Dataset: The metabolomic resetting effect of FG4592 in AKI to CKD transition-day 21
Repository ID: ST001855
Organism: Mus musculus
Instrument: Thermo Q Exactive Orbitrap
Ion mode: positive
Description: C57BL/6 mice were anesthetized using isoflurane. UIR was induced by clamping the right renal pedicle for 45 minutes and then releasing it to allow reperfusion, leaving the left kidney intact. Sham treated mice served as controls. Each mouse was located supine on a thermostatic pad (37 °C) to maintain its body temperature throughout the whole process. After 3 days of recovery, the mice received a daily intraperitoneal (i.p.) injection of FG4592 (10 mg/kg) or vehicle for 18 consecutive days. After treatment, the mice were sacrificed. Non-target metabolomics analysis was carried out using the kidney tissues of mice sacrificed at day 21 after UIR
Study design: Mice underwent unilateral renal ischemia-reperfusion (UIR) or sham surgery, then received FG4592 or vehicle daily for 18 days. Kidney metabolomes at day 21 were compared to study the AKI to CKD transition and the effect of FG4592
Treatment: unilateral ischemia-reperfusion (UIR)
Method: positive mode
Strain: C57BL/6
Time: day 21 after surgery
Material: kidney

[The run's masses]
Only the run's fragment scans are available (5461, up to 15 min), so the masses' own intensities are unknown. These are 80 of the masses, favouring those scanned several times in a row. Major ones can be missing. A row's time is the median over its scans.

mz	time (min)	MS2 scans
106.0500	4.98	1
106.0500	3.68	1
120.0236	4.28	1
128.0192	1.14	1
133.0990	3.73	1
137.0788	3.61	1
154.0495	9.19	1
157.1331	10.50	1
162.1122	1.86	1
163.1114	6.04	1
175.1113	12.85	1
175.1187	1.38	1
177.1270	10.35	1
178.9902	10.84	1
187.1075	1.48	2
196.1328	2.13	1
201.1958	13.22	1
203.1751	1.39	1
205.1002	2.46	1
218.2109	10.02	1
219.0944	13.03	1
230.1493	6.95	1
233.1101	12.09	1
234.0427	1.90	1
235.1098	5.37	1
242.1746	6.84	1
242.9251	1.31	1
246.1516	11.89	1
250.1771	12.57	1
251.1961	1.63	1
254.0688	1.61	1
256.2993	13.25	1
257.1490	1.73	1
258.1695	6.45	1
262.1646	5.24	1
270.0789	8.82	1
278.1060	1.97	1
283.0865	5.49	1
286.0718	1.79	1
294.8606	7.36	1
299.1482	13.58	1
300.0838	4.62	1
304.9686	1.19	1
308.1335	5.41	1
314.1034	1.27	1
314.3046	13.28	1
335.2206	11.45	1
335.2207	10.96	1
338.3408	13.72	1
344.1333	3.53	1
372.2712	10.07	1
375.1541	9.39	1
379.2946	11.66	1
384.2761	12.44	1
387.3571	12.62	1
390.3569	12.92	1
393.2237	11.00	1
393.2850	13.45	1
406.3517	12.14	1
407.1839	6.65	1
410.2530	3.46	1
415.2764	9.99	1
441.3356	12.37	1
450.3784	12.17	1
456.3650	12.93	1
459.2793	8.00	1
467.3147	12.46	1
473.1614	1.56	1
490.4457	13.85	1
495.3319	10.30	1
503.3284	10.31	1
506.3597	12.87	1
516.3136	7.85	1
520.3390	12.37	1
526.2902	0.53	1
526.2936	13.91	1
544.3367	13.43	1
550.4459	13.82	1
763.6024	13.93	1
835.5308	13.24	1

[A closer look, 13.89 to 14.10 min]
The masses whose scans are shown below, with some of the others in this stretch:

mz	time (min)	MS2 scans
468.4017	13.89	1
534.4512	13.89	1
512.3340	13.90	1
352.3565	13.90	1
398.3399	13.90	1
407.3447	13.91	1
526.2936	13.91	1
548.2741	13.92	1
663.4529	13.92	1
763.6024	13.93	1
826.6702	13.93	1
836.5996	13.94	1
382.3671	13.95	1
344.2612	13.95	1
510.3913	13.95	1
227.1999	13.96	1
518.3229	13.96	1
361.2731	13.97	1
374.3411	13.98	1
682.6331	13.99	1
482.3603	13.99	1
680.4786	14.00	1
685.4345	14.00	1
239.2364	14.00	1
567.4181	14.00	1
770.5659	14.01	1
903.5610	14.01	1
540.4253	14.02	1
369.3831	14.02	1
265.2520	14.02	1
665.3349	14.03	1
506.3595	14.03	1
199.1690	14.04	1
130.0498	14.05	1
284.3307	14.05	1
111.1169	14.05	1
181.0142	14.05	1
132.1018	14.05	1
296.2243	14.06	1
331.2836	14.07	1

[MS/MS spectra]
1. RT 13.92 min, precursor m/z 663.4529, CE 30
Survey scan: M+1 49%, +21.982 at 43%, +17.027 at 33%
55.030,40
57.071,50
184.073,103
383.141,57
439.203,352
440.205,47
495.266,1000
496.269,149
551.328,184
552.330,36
[M+H]+ of C42H63O4P, probably Tris(2,4-di-tert-butylphenyl)phosphate, CC(C)(C)c1ccc(OP(=O)(Oc2ccc(C(C)(C)C)cc2C(C)(C)C)Oc2ccc(C(C)(C)C)cc2C(C)(C)C)c(C(C)(C)C)c1. Estimated probability 0.82. Class: Organic phosphoric acids and derivatives.
Candidates for C42H63O4P [M+H]+, with the chance of each:
- Tris(2,4-di-tert-butylphenyl)phosphate, CC(C)(C)c1ccc(OP(=O)(Oc2ccc(C(C)(C)C)cc2C(C)(C)C)Oc2ccc(C(C)(C)C)cc2C(C)(C)C)c(C(C)(C)C)c1, p=82%
- none of these, p=18%
Assigned peaks:
- m/z 57.071 C4H9+
- m/z 383.141 C22H24O4P+
- m/z 495.266 C30H40O4P+ (C12H24 lost)

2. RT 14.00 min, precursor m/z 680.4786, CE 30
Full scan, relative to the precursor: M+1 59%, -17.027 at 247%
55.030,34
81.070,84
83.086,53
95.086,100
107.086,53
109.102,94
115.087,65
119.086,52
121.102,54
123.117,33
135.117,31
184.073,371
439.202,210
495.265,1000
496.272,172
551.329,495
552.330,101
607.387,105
Elutes with scan 1, and the two masses fit one molecule, C42H63O4P, as [M+H]+ there and [M+NH4]+ here. The ion is then C42H67NO4P+.
Assigned peaks:
- m/z 81.070 C6H9+
- m/z 83.086 C6H11+
- m/z 95.086 C7H11+
- m/z 107.086 C8H11+
- m/z 109.102 C8H13+
- m/z 119.086 C9H11+
- m/z 121.102 C9H13+
- m/z 184.073 C5H15NO4P+
- m/z 495.265 C30H40O4P+ (C12H27N lost)
- m/z 551.329 C34H48O4P+ (C8H19N lost)

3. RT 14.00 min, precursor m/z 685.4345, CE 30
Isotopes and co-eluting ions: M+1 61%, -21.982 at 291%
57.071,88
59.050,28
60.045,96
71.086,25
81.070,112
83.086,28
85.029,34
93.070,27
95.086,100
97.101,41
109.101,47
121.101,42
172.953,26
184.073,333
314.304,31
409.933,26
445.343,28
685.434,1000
Elutes with scan 1, and together they fit one molecule, C42H63O4P, as [M+H]+ there and [M+Na]+ here. Going by this scan only: Small ions: 121.101 C9H13+, 109.101 C8H13+, 97.101 C7H13+, 95.086 C7H11+, 93.070 C7H9+, 85.029 C4H5O2+, 83.086 C6H11+, 81.070 C6H9+.

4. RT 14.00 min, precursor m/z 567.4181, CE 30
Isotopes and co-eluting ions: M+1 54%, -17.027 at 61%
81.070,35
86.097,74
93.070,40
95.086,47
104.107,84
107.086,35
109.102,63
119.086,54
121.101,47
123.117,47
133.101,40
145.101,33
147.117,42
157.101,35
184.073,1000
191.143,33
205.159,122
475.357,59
Formula candidates: C32H59N2O4S+ 0.23. Small ions: 119.086 C9H11+, 109.102 C8H13+, 104.107 C5H14NO+, 86.097 C5H12N+.

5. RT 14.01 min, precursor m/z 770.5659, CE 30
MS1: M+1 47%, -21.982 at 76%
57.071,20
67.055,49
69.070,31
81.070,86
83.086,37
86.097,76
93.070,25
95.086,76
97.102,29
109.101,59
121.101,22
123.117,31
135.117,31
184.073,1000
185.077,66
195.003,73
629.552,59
Formula only (level 4): ion C43H81NO8P+; adduct uncertain.
Assigned peaks:
- m/z 67.055 C5H7+
- m/z 81.070 C6H9+
- m/z 86.097 C5H12N+
- m/z 95.086 C7H11+
- m/z 109.101 C8H13+
- m/z 184.073 C5H15NO4P+
- m/z 629.552 C41H73O4+ (C2H8NO4P lost)

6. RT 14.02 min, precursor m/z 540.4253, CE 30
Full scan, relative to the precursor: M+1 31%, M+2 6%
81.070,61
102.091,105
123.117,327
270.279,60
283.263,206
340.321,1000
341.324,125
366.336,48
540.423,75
Composition C31H58NO6+; not identified further. Estimated probability 0.96. Class: Fatty Acyls.
Assigned peaks:
- m/z 81.070 C6H9+
- m/z 102.091 C5H12NO+
- m/z 123.117 C9H15+
- m/z 270.279 C17H36NO+
- m/z 283.263 C18H35O2+
- m/z 340.321 C21H42NO2+
- m/z 366.336 C23H44NO2+ (C8H14O4 lost)
- m/z 540.423 precursor

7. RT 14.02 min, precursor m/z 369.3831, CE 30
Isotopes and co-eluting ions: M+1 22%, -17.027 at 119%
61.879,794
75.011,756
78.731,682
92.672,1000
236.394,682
Tentative composition C23H49N2O+. This scan alone may not settle the call. Much of the strong signal is not assigned to this ion.

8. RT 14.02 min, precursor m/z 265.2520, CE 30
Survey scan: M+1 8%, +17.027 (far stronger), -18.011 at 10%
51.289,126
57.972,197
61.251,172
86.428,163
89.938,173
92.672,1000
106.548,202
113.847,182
Tentative composition C18H33O+. Much of the strong signal is not assigned to this ion.

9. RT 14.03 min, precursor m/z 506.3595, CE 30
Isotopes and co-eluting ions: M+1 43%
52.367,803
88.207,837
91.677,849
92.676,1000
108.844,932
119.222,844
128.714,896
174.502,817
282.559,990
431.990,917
Composition C26H53NO6P+; not identified further. This scan alone may not settle the call. Much of the strong signal is not assigned to this ion.

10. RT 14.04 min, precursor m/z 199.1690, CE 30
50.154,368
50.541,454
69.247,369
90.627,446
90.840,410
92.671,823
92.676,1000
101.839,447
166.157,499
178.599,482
Composition C12H23O2+; not identified further. This scan alone may not settle the call. Much of the strong signal is not assigned to this ion.

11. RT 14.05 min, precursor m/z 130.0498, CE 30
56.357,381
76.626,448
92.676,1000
Composition C5H8NO3+; not identified further. This scan alone may not settle the call. Much of the strong signal is not assigned to this ion.

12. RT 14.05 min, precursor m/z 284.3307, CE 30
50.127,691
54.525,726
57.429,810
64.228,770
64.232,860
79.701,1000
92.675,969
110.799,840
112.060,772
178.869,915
Tentative composition C19H42N+. This scan alone may not settle the call. Much of the strong signal is not assigned to this ion.

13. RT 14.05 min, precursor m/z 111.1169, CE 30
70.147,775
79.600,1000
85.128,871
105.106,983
Composition C8H15+; not identified further. This scan alone may not settle the call. Much of the strong signal is not assigned to this ion.

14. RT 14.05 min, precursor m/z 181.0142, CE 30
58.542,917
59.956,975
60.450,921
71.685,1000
Likely inorganic or metal-containing ion. This scan alone may not settle the call. Estimated probability 0.78.

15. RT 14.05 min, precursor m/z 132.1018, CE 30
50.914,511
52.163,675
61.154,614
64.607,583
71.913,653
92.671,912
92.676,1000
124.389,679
Composition C6H14NO2+; not identified further. This scan alone may not settle the call. Much of the strong signal is not assigned to this ion.

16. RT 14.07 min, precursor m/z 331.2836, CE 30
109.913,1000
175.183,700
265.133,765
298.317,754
Tentative composition C19H39O4+. Another ion of the same compound would help confirm this. Much of the strong signal is not assigned to this ion.

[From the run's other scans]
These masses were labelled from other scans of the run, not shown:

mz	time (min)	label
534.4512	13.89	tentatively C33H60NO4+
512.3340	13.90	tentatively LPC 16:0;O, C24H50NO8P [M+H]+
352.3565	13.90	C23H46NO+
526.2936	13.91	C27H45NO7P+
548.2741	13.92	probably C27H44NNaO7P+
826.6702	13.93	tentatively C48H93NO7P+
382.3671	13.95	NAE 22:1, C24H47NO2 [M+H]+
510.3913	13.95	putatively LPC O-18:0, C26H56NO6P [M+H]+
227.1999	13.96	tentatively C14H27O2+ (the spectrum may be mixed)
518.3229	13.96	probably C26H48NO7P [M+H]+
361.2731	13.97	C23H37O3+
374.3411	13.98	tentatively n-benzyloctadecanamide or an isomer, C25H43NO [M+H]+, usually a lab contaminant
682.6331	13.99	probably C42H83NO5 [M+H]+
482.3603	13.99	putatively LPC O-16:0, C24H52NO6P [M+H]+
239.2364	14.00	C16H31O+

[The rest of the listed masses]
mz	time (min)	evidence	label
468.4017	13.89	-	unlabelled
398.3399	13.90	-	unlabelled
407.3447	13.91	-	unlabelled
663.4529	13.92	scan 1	likely Tris(2,4-di-tert-butylphenyl)phosphate, C42H63O4P [M+H]+, usually a lab contaminant
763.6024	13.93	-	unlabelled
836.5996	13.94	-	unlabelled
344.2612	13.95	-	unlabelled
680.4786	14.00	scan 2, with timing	probably [M+NH4]+ of the molecule that gives 663.4529 (likely Tris(2,4-di-tert-butylphenyl)phosphate), usually a lab contaminant
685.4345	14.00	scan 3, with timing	probably [M+Na]+ of the molecule that gives 663.4529 (likely Tris(2,4-di-tert-butylphenyl)phosphate), usually a lab contaminant
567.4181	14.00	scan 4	unlabelled
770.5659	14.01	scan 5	C43H81NO8P+
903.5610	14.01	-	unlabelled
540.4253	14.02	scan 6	C31H58NO6+
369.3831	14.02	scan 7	tentatively C23H49N2O+ (the spectrum may be mixed)
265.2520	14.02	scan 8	tentatively C18H33O+ (the spectrum may be mixed)
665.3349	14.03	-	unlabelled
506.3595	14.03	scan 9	probably C26H53NO6P+ (the spectrum may be mixed)
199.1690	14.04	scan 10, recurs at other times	probably C12H23O2+ (the spectrum may be mixed) (perhaps background, or a peak's tail)
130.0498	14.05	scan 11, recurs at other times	probably C5H8NO3+ (the spectrum may be mixed) (perhaps background, or a peak's tail)
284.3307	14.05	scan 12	tentatively C19H42N+ (the spectrum may be mixed)
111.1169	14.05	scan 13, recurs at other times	probably C8H15+ (the spectrum may be mixed) (perhaps background, or a peak's tail)
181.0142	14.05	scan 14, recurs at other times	probably an inorganic or metal-containing ion (perhaps background, or a peak's tail)
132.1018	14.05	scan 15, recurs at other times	probably C6H14NO2+ (the spectrum may be mixed) (perhaps background, or a peak's tail)
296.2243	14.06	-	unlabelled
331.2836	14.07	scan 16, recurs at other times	tentatively C19H39O4+ (the spectrum may be mixed) (perhaps background, or a peak's tail)

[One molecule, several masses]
- At 13.92 min, 3 masses probably come from one molecule, likely Tris(2,4-di-tert-butylphenyl)phosphate (C42H63O4P), usually a lab contaminant: 663.4529 [M+H]+, 685.4345 [M+Na]+ and 680.4786 [M+NH4]+.